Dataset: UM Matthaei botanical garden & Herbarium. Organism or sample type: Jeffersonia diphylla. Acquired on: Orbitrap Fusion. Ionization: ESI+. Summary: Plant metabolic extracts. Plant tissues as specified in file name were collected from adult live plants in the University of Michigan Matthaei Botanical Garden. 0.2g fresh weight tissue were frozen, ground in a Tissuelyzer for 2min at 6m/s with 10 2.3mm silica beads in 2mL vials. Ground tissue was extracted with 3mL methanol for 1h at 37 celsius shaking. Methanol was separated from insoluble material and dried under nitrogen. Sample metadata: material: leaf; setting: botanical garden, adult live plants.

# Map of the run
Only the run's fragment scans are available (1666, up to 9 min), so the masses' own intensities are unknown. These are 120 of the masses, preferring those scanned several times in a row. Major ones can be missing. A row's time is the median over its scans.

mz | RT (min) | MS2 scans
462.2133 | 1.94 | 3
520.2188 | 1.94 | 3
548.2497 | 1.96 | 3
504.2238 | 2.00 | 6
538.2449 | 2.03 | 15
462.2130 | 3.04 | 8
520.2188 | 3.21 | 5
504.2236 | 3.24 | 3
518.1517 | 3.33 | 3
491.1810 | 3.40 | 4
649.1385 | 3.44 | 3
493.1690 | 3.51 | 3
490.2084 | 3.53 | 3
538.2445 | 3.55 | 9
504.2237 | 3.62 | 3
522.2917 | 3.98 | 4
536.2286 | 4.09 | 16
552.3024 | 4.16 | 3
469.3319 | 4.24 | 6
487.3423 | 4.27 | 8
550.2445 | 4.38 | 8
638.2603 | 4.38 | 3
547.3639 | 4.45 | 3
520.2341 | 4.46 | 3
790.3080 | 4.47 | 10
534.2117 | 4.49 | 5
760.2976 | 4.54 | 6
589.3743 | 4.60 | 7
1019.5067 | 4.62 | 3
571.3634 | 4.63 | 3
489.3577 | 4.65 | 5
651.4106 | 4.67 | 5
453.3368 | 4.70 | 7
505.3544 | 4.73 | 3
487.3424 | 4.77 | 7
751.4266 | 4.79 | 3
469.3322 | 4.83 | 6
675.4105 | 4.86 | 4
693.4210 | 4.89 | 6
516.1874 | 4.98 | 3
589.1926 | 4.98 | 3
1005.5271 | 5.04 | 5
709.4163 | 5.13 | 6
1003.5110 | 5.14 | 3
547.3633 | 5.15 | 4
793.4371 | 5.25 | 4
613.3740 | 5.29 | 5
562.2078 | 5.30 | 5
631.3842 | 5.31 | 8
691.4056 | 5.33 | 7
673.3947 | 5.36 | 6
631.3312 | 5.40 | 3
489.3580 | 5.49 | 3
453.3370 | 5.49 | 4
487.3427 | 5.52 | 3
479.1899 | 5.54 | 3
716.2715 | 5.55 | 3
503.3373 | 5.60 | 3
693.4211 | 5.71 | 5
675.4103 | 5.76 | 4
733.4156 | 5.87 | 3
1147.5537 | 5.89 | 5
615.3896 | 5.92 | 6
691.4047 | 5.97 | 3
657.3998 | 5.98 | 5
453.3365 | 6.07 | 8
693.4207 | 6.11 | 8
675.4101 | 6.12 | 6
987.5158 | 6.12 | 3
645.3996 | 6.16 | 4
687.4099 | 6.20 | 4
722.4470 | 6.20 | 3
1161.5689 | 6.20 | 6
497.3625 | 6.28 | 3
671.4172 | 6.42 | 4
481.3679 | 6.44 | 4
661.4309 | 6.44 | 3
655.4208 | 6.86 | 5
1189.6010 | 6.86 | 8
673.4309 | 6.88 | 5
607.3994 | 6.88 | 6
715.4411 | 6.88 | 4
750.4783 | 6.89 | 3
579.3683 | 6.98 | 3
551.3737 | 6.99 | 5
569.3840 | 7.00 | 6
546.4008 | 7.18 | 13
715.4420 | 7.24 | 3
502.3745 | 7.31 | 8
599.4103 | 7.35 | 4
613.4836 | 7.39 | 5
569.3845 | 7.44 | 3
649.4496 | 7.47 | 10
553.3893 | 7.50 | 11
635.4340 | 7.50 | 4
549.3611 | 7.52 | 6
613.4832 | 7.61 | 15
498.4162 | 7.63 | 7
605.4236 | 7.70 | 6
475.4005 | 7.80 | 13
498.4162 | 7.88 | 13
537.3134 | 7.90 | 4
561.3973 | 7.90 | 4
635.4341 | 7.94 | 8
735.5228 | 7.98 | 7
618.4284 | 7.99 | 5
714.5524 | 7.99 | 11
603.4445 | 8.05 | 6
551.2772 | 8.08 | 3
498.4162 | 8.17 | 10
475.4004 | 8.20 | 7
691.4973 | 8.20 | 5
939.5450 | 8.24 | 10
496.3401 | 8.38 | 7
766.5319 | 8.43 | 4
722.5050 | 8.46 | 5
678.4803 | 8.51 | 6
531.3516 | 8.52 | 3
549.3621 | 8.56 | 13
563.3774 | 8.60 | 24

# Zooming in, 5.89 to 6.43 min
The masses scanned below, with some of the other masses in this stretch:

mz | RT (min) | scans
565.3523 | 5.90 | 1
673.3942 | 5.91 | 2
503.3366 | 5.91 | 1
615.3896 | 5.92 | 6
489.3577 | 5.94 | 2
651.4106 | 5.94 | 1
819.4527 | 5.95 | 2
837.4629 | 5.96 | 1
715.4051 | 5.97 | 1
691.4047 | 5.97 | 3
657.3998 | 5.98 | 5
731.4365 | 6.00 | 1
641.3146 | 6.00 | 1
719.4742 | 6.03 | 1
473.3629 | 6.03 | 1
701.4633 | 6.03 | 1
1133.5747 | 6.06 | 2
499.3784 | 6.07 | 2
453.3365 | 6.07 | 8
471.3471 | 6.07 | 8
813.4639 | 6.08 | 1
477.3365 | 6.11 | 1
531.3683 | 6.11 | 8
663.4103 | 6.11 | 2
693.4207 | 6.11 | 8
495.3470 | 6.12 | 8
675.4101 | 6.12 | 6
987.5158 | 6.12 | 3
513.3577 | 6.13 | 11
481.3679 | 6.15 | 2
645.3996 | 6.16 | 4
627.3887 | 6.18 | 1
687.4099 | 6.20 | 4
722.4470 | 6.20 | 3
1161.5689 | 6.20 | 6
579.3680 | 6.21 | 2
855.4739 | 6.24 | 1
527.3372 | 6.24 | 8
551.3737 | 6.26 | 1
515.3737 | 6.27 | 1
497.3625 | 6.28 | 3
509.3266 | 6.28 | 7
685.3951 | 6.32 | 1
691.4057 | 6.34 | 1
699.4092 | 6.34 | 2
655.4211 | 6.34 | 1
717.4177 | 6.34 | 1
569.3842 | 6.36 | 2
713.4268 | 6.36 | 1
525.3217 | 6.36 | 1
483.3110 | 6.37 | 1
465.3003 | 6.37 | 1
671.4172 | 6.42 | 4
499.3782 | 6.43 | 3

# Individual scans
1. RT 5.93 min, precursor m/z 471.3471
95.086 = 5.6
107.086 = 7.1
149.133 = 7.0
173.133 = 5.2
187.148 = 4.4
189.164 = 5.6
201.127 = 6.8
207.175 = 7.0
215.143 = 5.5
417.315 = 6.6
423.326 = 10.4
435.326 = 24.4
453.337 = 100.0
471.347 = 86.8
The ion is C30H47O4+. Likely class: Prenol lipids.
Peaks: 471.347 C30H47O4+ (precursor) | 453.337 C30H45O3+ (H2O lost) | 435.326 C30H43O2+ (2 H2O lost) | 423.326 C29H43O2+ (CH4O2 lost) | 417.315 C30H41O+ (3 H2O lost) | 215.143 C15H19O+ | 207.175 C14H23O+ | 201.127 C14H17O+ | 107.086 C8H11+ | 95.086 C7H11+

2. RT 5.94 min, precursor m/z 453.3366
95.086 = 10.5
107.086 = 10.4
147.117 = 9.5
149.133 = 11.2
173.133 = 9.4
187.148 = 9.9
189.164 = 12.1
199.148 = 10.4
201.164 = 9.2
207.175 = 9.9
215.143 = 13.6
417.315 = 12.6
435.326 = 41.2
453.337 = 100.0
The ion is C30H45O3+.
Peaks: 453.337 C30H45O3+ (precursor) | 435.326 C30H43O2+ (H2O lost) | 417.315 C30H41O+ (2 H2O lost) | 215.143 C15H19O+ | 207.175 C14H23O+ | 199.148 C15H19+ | 107.086 C8H11+ | 95.086 C7H11+

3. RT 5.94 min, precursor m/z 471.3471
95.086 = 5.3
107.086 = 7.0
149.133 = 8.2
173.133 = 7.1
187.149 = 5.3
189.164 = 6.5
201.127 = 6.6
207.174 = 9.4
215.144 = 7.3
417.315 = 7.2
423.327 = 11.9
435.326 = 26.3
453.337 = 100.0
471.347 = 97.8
The ion is C30H47O4+. Likely class: Prenol lipids.
Peaks: 471.347 C30H47O4+ (precursor) | 453.337 C30H45O3+ (H2O lost) | 435.326 C30H43O2+ (2 H2O lost) | 423.327 C29H43O2+ (CH4O2 lost) | 417.315 C30H41O+ (3 H2O lost) | 215.144 C15H19O+ | 207.174 C14H23O+ | 201.127 C14H17O+ | 107.086 C8H11+ | 95.086 C7H11+

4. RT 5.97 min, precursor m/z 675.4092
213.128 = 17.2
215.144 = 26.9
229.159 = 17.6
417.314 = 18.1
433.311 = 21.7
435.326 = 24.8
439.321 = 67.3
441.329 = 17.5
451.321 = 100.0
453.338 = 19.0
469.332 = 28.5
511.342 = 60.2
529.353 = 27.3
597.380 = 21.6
Ion formula probably C38H59O10+.
Peaks: 597.380 C36H53O7+ (C2H6O3 lost) | 529.353 C32H49O6+ | 511.342 C32H47O5+ | 469.332 C30H45O4+ | 453.338 C30H45O3+ | 451.321 C30H43O3+ | 439.321 C29H43O3+ | 435.326 C30H43O2+ | 433.311 C30H41O2+ | 417.314 C30H41O+ | 229.159 C16H21O+ | 215.144 C15H19O+ | 213.128 C15H17O+

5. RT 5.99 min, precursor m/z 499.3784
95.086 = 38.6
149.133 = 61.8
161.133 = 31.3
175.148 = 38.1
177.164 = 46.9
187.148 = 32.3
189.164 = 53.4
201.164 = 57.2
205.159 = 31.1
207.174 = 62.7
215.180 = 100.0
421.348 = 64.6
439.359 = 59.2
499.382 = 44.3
The ion is C32H51O4+. Likely class: Prenol lipids.
Peaks: 499.382 C32H51O4+ (precursor) | 439.359 C30H47O2+ (C2H4O2 lost) | 421.348 C30H45O+ (C2H6O3 lost) | 215.180 C16H23+ | 207.174 C14H23O+ | 177.164 C13H21+ | 175.148 C13H19+ | 95.086 C7H11+

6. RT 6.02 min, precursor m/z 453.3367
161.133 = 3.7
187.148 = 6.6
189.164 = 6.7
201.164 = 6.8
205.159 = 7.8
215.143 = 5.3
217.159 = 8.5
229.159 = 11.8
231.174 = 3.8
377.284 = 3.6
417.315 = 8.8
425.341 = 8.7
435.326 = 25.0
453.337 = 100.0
The ion is C30H45O3+. Likely class: Prenol lipids.
Peaks: 453.337 C30H45O3+ (precursor) | 435.326 C30H43O2+ (H2O lost) | 425.341 C29H45O2+ (CO lost) | 417.315 C30H41O+ (2 H2O lost) | 377.284 C27H37O+ (C3H8O2 lost) | 231.174 C16H23O+ | 229.159 C16H21O+ | 217.159 C15H21O+ | 215.143 C15H19O+

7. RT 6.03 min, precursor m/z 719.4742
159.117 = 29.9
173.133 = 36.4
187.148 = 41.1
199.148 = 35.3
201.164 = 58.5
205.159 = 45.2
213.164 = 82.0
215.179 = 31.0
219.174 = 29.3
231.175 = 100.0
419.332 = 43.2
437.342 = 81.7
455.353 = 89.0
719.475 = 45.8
Ion formula probably C41H67O10+.
Peaks: 719.475 C41H67O10+ (precursor) | 455.353 C30H47O3+ | 437.342 C30H45O2+ | 419.332 C30H43O+ | 231.175 C16H23O+ | 219.174 C15H23O+ | 215.179 C16H23+ | 213.164 C16H21+ | 199.148 C15H19+

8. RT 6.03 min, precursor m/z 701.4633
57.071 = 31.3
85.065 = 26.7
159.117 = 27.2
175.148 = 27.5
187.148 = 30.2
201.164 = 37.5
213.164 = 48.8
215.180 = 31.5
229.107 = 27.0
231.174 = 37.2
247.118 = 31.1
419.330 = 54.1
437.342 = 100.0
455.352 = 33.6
Ion formula probably C41H65O9+.
Peaks: 455.352 C30H47O3+ | 437.342 C30H45O2+ | 419.330 C30H43O+ | 247.118 C11H19O6+ | 231.174 C16H23O+ | 229.107 C11H17O5+ | 215.180 C16H23+ | 213.164 C16H21+ | 175.148 C13H19+ | 85.065 C5H9O+ | 57.071 C4H9+

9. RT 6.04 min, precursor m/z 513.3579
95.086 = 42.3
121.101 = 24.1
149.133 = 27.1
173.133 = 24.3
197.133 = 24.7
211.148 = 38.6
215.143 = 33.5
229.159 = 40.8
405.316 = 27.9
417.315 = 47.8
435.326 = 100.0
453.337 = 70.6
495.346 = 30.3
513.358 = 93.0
The ion is C32H49O5+.
Peaks: 513.358 C32H49O5+ (precursor) | 495.346 C32H47O4+ (H2O lost) | 453.337 C30H45O3+ (C2H4O2 lost) | 435.326 C30H43O2+ (C2H6O3 lost) | 417.315 C30H41O+ | 405.316 C29H41O+ | 229.159 C16H21O+ | 215.143 C15H19O+ | 211.148 C16H19+ | 197.133 C15H17+ | 95.086 C7H11+

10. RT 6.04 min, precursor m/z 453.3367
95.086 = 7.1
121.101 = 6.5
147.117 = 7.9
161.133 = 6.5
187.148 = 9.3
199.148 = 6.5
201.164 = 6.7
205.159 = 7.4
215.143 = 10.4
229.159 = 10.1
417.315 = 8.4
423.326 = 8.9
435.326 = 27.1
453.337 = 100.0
The ion is C30H45O3+.
Peaks: 453.337 C30H45O3+ (precursor) | 435.326 C30H43O2+ (H2O lost) | 423.326 C29H43O2+ (CH2O lost) | 417.315 C30H41O+ (2 H2O lost) | 229.159 C16H21O+ | 215.143 C15H19O+ | 199.148 C15H19+ | 95.086 C7H11+

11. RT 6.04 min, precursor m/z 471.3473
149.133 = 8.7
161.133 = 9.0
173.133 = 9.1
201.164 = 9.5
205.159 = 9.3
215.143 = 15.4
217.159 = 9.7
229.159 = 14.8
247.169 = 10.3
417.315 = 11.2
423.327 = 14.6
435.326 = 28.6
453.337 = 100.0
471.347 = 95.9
The ion is C30H47O4+. Likely class: Prenol lipids.
Peaks: 471.347 C30H47O4+ (precursor) | 453.337 C30H45O3+ (H2O lost) | 435.326 C30H43O2+ (2 H2O lost) | 423.327 C29H43O2+ (CH4O2 lost) | 417.315 C30H41O+ (3 H2O lost) | 247.169 C16H23O2+ | 229.159 C16H21O+ | 217.159 C15H21O+ | 215.143 C15H19O+

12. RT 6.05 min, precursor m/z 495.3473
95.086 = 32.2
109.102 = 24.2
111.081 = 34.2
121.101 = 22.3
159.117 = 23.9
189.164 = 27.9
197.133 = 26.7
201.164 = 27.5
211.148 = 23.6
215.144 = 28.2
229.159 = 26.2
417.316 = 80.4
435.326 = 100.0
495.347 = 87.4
Level 3: related to the [M+H]+ ion of 2a-Acetoxy-3,22-stictandione, CC(=O)OC1CC2(C)C(CCC3(C)C2CCC2C4(C)CCC(C)(C)C(=O)C4CCC23C)C(C)(C)C1=O, with -H4 (-4.0313 Da). That gives C32H46O4 ([M+H]+). The formula is firmer than the structure.
Peaks: 495.347 C32H47O4+ (precursor) | 435.326 C30H43O2+ (C2H4O2 lost) | 417.316 C30H41O+ (C2H6O3 lost) | 229.159 C16H21O+ | 215.144 C15H19O+ | 211.148 C16H19+ | 197.133 C15H17+ | 111.081 C7H11O+ | 109.102 C8H13+ | 95.086 C7H11+

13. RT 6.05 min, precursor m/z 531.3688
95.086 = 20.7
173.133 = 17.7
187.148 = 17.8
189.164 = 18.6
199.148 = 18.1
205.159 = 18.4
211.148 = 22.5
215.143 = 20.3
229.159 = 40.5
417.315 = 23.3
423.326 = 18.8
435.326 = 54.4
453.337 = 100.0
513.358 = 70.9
The ion is C32H51O6+. Likely class: Prenol lipids.
Peaks: 513.358 C32H49O5+ (H2O lost) | 453.337 C30H45O3+ (C2H6O3 lost) | 435.326 C30H43O2+ | 423.326 C29H43O2+ | 417.315 C30H41O+ | 229.159 C16H21O+ | 215.143 C15H19O+ | 211.148 C16H19+ | 199.148 C15H19+ | 95.086 C7H11+

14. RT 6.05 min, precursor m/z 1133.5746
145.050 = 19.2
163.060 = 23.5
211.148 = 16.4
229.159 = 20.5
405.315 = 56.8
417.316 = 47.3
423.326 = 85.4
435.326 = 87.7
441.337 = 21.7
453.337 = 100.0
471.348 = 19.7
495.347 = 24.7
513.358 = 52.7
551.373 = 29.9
[M+H]+ of C55H88O24; a weak lead is CCC(C)C(=O)OC1C(OC(C)=O)C2(CO)C(O)CC3(C)C(=CCC4C5(C)CCC(OC6OC(C(=O)O)C(OC7OC(CO)C(O)C(O)C7O)C(O)C6OC6OC(CO)C(O)C(O)C6O)C(C)(CO)C5CCC43C)C2CC1(C)C or something close to it.
Peaks: 513.358 C32H49O5+ | 495.347 C32H47O4+ | 471.348 C30H47O4+ | 453.337 C30H45O3+ | 441.337 C29H45O3+ | 435.326 C30H43O2+ | 423.326 C29H43O2+ | 417.316 C30H41O+ | 405.315 C29H41O+ | 229.159 C16H21O+ | 211.148 C16H19+ | 163.060 C6H11O5+ | 145.050 C6H9O4+

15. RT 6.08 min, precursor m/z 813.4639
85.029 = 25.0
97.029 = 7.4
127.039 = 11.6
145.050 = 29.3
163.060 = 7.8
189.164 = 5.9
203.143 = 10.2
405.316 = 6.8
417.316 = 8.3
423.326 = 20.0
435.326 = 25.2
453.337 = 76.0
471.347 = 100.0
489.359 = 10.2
Likely formula C42H68O15 ([M+H]+, ion C42H69O15+).
Peaks: 489.359 C30H49O5+ | 471.347 C30H47O4+ | 453.337 C30H45O3+ | 435.326 C30H43O2+ | 423.326 C29H43O2+ | 417.316 C30H41O+ | 405.316 C29H41O+ | 203.143 C14H19O+ | 163.060 C6H11O5+ | 145.050 C6H9O4+ | 127.039 C6H7O3+ | 97.029 C5H5O2+ | 85.029 C4H5O2+

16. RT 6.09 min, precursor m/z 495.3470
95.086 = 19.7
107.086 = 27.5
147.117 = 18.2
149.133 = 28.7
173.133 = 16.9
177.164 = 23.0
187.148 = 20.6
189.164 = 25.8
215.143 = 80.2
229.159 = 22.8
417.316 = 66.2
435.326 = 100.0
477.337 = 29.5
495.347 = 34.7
The ion is C32H47O4+. Likely class: Prenol lipids.
Peaks: 495.347 C32H47O4+ (precursor) | 477.337 C32H45O3+ (H2O lost) | 435.326 C30H43O2+ (C2H4O2 lost) | 417.316 C30H41O+ (C2H6O3 lost) | 229.159 C16H21O+ | 215.143 C15H19O+ | 177.164 C13H21+ | 107.086 C8H11+ | 95.086 C7H11+

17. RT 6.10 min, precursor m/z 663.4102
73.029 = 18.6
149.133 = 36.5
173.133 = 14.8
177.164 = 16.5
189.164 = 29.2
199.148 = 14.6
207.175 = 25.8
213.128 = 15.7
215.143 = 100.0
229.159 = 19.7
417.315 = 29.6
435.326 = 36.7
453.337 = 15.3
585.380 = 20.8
Likely formula C37H58O10 ([M+H]+, ion C37H59O10+).
Peaks: 585.380 C35H53O7+ (C2H6O3 lost) | 453.337 C30H45O3+ | 435.326 C30H43O2+ | 229.159 C16H21O+ | 215.143 C15H19O+ | 213.128 C15H17O+ | 207.175 C14H23O+ | 199.148 C15H19+ | 177.164 C13H21+ | 73.029 C3H5O2+

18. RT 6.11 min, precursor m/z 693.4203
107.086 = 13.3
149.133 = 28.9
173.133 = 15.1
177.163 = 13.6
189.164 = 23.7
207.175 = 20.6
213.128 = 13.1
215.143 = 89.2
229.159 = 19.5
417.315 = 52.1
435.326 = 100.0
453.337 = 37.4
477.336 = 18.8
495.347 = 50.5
Likely formula C38H60O11 ([M+H]+, ion C38H61O11+).
Peaks: 495.347 C32H47O4+ | 453.337 C30H45O3+ | 435.326 C30H43O2+ | 229.159 C16H21O+ | 215.143 C15H19O+ | 213.128 C15H17O+ | 207.175 C14H23O+ | 177.163 C13H21+ | 107.086 C8H11+

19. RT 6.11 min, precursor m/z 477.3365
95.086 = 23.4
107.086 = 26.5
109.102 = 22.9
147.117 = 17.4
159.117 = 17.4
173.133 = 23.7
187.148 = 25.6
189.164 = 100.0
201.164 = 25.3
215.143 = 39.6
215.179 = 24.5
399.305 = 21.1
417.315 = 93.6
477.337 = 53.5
Ion formula probably C32H45O3+.
Peaks: 477.337 C32H45O3+ (precursor) | 417.315 C30H41O+ (C2H4O2 lost) | 399.305 C30H39+ (C2H6O3 lost) | 215.179 C16H23+ | 215.143 C15H19O+ | 109.102 C8H13+ | 107.086 C8H11+ | 95.086 C7H11+

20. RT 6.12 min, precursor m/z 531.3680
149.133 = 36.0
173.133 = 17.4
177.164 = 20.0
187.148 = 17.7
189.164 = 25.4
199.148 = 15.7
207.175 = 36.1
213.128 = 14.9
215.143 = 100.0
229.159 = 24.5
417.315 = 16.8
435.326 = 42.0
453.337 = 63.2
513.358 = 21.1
The ion is C32H51O6+.
Peaks: 513.358 C32H49O5+ (H2O lost) | 453.337 C30H45O3+ (C2H6O3 lost) | 435.326 C30H43O2+ | 417.315 C30H41O+ | 229.159 C16H21O+ | 215.143 C15H19O+ | 213.128 C15H17O+ | 207.175 C14H23O+ | 199.148 C15H19+ | 177.164 C13H21+

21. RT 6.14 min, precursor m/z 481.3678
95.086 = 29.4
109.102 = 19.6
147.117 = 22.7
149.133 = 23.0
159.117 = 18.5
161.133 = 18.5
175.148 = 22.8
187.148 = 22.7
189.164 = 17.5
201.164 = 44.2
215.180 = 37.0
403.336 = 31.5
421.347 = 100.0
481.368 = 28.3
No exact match. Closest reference: methyl betulonate, C=C(C)C1CCC2(C(=O)OC)CCC3(C)C(CCC4C5(C)CCC(=O)C(C)(C)C5CCC43C)C12 ([M+H-H2O]+ 451.3571), shifted by +30.0106 (+CH2O). That gives C32H49O3+. The formula is firmer than the structure.
Peaks: 481.368 C32H49O3+ (precursor) | 421.347 C30H45O+ (C2H4O2 lost) | 215.180 C16H23+ | 175.148 C13H19+ | 109.102 C8H13+ | 95.086 C7H11+

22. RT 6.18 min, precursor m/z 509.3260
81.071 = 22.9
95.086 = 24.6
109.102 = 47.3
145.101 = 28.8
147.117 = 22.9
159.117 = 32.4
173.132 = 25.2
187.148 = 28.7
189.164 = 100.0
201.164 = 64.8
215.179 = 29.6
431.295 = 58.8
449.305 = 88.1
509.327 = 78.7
Ion formula probably C32H45O5+.
Peaks: 509.327 C32H45O5+ (precursor) | 449.305 C30H41O3+ (C2H4O2 lost) | 431.295 C30H39O2+ (C2H6O3 lost) | 215.179 C16H23+ | 145.101 C11H13+ | 109.102 C8H13+ | 95.086 C7H11+ | 81.071 C6H9+

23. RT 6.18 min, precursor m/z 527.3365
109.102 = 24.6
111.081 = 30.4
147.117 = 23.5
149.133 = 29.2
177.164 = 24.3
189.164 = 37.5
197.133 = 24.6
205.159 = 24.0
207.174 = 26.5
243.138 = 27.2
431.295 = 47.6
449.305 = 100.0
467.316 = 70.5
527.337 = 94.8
The ion is C32H47O6+.
Peaks: 527.337 C32H47O6+ (precursor) | 467.316 C30H43O4+ (C2H4O2 lost) | 449.305 C30H41O3+ (C2H6O3 lost) | 431.295 C30H39O2+ | 243.138 C16H19O2+ | 207.174 C14H23O+ | 197.133 C15H17+ | 177.164 C13H21+ | 111.081 C7H11O+ | 109.102 C8H13+

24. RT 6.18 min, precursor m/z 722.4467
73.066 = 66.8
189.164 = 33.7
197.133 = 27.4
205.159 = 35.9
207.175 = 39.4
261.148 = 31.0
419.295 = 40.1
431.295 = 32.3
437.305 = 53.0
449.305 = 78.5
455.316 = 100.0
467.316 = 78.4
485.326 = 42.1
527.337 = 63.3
Likely formula C39H60O11 ([M+NH4]+, ion C39H64NO11+).
Peaks: 527.337 C32H47O6+ | 485.326 C30H45O5+ | 467.316 C30H43O4+ | 455.316 C29H43O4+ | 437.305 C29H41O3+ | 261.148 C16H21O3+ | 207.175 C14H23O+ | 197.133 C15H17+ | 73.066 C4H9O+

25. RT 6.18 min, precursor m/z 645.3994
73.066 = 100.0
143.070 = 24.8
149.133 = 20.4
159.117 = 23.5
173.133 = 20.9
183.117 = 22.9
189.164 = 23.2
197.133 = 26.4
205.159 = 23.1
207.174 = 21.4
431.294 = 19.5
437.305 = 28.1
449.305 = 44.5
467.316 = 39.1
Elutes with scan 17, and together they fit one molecule, C37H58O10, as [M+H]+ there and [M+H-H2O]+ here. So this ion is probably C37H57O9+.
Peaks: 467.316 C30H43O4+ | 449.305 C30H41O3+ | 437.305 C29H41O3+ | 207.174 C14H23O+ | 197.133 C15H17+ | 183.117 C14H15+ | 143.070 C7H11O3+ | 73.066 C4H9O+

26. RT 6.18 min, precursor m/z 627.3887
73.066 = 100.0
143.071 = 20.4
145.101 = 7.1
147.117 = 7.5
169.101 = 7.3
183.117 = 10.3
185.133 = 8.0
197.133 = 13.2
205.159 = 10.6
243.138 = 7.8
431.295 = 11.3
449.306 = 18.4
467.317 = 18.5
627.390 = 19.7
The ion is C37H55O8+.
Peaks: 627.390 C37H55O8+ (precursor) | 467.317 C30H43O4+ | 449.306 C30H41O3+ | 431.295 C30H39O2+ | 243.138 C16H19O2+ | 197.133 C15H17+ | 185.133 C14H17+ | 183.117 C14H15+ | 169.101 C13H13+ | 145.101 C11H13+ | 143.071 C7H11O3+ | 73.066 C4H9O+

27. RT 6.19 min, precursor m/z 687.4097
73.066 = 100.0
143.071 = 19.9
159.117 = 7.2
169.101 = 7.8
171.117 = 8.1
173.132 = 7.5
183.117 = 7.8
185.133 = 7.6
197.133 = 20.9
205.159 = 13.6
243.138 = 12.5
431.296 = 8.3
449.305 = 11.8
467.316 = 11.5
Appears at about the same time as scan 24, and together they fit one molecule, C39H60O11, as [M+NH4]+ there and [M+H-H2O]+ here. So this ion is probably C39H59O10+.
Peaks: 467.316 C30H43O4+ | 449.305 C30H41O3+ | 431.296 C30H39O2+ | 243.138 C16H19O2+ | 197.133 C15H17+ | 185.133 C14H17+ | 183.117 C14H15+ | 171.117 C13H15+ | 169.101 C13H13+ | 143.071 C7H11O3+ | 73.066 C4H9O+

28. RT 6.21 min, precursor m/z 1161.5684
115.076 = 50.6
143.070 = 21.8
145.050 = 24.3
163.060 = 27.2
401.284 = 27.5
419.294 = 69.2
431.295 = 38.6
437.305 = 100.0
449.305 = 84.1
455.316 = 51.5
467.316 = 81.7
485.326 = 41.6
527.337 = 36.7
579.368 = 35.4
[M+H]+ of C56H88O25; a weak lead is CCC(C)(OC(C)=O)C(=O)OC1C(OC(C)=O)C2(CO)C(CC1(C)C)C1=CCC3C4(C)CCC(OC5OC(C(=O)O)C(O)C(OC6OCC(O)C(O)C6O)C5OC5OC(CO)C(O)C(O)C5O)C(C)(C)C4CCC3(C)C1(C)C(O)C2O or something close to it. Likely class: Prenol lipids.
Peaks: 485.326 C30H45O5+ | 467.316 C30H43O4+ | 455.316 C29H43O4+ | 449.305 C30H41O3+ | 437.305 C29H41O3+ | 431.295 C30H39O2+ | 419.294 C29H39O2+ | 401.284 C29H37O+ | 163.060 C6H11O5+ | 145.050 C6H9O4+ | 143.070 C7H11O3+ | 115.076 C6H11O2+

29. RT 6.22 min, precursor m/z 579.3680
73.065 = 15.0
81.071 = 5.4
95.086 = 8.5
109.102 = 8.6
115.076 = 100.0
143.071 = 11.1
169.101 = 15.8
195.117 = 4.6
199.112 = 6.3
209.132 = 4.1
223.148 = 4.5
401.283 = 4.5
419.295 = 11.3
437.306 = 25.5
The ion is C36H51O6+.
Peaks: 437.306 C29H41O3+ | 419.295 C29H39O2+ | 401.283 C29H37O+ | 223.148 C17H19+ | 209.132 C16H17+ | 199.112 C14H15O+ | 195.117 C15H15+ | 169.101 C13H13+ | 143.071 C7H11O3+ | 115.076 C6H11O2+ | 109.102 C8H13+ | 95.086 C7H11+ | 81.071 C6H9+ | 73.065 C4H9O+

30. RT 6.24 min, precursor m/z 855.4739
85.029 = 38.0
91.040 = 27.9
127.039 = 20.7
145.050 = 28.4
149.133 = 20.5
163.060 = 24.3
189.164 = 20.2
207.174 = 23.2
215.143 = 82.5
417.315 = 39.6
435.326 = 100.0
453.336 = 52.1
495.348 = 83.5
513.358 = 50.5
The ion is C44H71O16+. Likely class: Prenol lipids.
Peaks: 513.358 C32H49O5+ | 495.348 C32H47O4+ | 453.336 C30H45O3+ | 435.326 C30H43O2+ | 417.315 C30H41O+ | 215.143 C15H19O+ | 207.174 C14H23O+ | 163.060 C6H11O5+ | 145.050 C6H9O4+ | 127.039 C6H7O3+ | 91.040 C3H7O3+ | 85.029 C4H5O2+

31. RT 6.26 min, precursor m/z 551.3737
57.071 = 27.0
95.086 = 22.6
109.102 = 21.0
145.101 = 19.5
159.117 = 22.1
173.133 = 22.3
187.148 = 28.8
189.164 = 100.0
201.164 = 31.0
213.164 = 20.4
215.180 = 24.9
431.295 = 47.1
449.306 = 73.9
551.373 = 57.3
The ion is C35H51O5+.
Peaks: 551.373 C35H51O5+ (precursor) | 449.306 C30H41O3+ | 431.295 C30H39O2+ | 215.180 C16H23+ | 213.164 C16H21+ | 145.101 C11H13+ | 109.102 C8H13+ | 95.086 C7H11+ | 57.071 C4H9+

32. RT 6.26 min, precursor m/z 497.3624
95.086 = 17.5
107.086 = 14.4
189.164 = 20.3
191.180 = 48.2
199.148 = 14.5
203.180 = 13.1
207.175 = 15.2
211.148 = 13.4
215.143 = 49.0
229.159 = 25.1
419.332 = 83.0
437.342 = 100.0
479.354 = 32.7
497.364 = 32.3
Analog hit: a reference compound | C=C(C)C1CCC2(COC(C)=O)CCC3(C)C(CCC4C5(C)CCC(=O)C(C)(C)C5CCC43C)C12 | [M+H]+ | delta +13.9793 | +O -H2. Likely C32H48O4, observed as [M+H]+. Treat the relationship as a lead only.
Peaks: 497.364 C32H49O4+ (precursor) | 479.354 C32H47O3+ (H2O lost) | 437.342 C30H45O2+ (C2H4O2 lost) | 419.332 C30H43O+ (C2H6O3 lost) | 229.159 C16H21O+ | 215.143 C15H19O+ | 203.180 C15H23+ | 199.148 C15H19+ | 191.180 C14H23+ | 107.086 C8H11+ | 95.086 C7H11+

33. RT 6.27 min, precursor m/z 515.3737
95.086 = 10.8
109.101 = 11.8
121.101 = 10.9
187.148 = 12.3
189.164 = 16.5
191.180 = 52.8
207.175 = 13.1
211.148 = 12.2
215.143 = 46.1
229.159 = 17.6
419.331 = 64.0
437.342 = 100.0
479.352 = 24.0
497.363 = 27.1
The ion is C32H51O5+. Likely class: Prenol lipids.
Peaks: 497.363 C32H49O4+ (H2O lost) | 479.352 C32H47O3+ (2 H2O lost) | 437.342 C30H45O2+ (C2H6O3 lost) | 419.331 C30H43O+ | 229.159 C16H21O+ | 215.143 C15H19O+ | 211.148 C16H19+ | 207.175 C14H23O+ | 191.180 C14H23+ | 109.101 C8H13+ | 95.086 C7H11+

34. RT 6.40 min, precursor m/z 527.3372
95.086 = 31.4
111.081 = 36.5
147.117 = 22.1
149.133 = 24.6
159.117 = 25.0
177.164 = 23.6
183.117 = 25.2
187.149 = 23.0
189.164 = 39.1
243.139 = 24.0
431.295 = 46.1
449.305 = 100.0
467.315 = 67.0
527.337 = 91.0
The ion is C32H47O6+.
Peaks: 527.337 C32H47O6+ (precursor) | 467.315 C30H43O4+ (C2H4O2 lost) | 449.305 C30H41O3+ (C2H6O3 lost) | 431.295 C30H39O2+ | 243.139 C16H19O2+ | 183.117 C14H15+ | 177.164 C13H21+ | 111.081 C7H11O+ | 95.086 C7H11+

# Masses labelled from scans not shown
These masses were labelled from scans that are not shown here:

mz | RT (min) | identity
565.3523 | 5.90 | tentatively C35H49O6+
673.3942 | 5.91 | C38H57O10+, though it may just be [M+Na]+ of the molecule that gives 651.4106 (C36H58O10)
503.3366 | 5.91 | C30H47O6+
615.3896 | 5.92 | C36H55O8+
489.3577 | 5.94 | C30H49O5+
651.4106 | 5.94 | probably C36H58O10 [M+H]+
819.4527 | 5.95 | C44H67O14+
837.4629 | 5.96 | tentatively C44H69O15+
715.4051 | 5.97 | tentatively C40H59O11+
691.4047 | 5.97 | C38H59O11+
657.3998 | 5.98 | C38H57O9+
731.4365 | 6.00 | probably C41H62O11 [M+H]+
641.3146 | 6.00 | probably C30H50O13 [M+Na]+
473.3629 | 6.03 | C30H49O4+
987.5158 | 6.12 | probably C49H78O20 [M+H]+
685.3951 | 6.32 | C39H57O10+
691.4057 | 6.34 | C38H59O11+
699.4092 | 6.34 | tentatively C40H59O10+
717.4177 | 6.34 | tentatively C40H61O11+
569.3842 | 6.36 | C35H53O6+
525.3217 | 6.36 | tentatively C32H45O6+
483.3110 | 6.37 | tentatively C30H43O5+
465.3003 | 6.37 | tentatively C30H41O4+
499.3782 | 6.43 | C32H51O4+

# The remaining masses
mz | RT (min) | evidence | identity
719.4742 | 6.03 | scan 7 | tentatively C41H67O10+
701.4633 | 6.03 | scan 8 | tentatively C41H65O9+
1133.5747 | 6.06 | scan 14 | tentatively CCC(C)C(=O)OC1C(OC(C)=O)C2(CO)C(O)CC3(C)C(=CCC4C5(C)CCC(OC6OC(C(=O)O)C(OC7OC(CO)C(O)C(O)C7O)C(O)C6OC6OC(CO)C(O)C(O)C6O)C(C)(CO)C5CCC43C)C2CC1(C)C or an isomer, C55H88O24 [M+H]+
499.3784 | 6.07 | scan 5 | C32H51O4+
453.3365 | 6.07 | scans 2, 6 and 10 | C30H45O3+
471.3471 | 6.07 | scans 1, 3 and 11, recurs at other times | C30H47O4+ (perhaps background, or a peak's tail)
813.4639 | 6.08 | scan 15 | probably C42H68O15 [M+H]+
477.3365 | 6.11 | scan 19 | tentatively C32H45O3+
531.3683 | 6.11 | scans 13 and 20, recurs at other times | C32H51O6+ (perhaps background, or a peak's tail)
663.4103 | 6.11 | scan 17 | probably C37H58O10 [M+H]+
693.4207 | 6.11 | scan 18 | probably C38H60O11 [M+H]+
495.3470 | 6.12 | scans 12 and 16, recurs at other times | probably C32H46O4 [M+H]+ (perhaps background, or a peak's tail)
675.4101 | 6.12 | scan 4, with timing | probably [M+H-H2O]+ of the molecule that gives 693.4207 (C38H60O11)
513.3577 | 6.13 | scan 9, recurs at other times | C32H49O5+ (perhaps background, or a peak's tail)
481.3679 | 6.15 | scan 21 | C32H49O3+
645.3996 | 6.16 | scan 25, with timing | probably [M+H-H2O]+ of the molecule that gives 663.4103 (C37H58O10)
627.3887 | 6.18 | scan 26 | C37H55O8+
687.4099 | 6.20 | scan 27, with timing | probably [M+H-H2O]+ of the molecule that gives 722.4470 (C39H60O11)
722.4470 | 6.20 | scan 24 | probably C39H60O11 [M+NH4]+
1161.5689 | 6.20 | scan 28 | tentatively CCC(C)(OC(C)=O)C(=O)OC1C(OC(C)=O)C2(CO)C(CC1(C)C)C1=CCC3C4(C)CCC(OC5OC(C(=O)O)C(O)C(OC6OCC(O)C(O)C6O)C5OC5OC(CO)C(O)C(O)C5O)C(C)(C)C4CCC3(C)C1(C)C(O)C2O or an isomer, C56H88O25 [M+H]+
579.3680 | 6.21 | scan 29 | C36H51O6+
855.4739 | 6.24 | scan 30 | C44H71O16+
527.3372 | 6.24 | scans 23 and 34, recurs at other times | C32H47O6+ (perhaps background, or a peak's tail)
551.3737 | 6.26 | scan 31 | C35H51O5+
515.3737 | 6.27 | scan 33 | C32H51O5+
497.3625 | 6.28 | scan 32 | probably C32H48O4 [M+H]+
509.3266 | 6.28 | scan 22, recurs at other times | tentatively C32H45O5+ (perhaps background, or a peak's tail)
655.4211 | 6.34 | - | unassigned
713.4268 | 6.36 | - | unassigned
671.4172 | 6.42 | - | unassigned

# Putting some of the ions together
- At 6.11 min, 2 masses probably come from one molecule, C37H58O10: 663.4103 [M+H]+ and 645.3996 [M+H-H2O]+.
- At 6.11 min, 2 masses probably come from one molecule, C38H60O11: 693.4207 [M+H]+ and 675.4101 [M+H-H2O]+.
- At 6.20 min, 2 masses probably come from one molecule, C39H60O11: 722.4470 [M+NH4]+ and 687.4099 [M+H-H2O]+.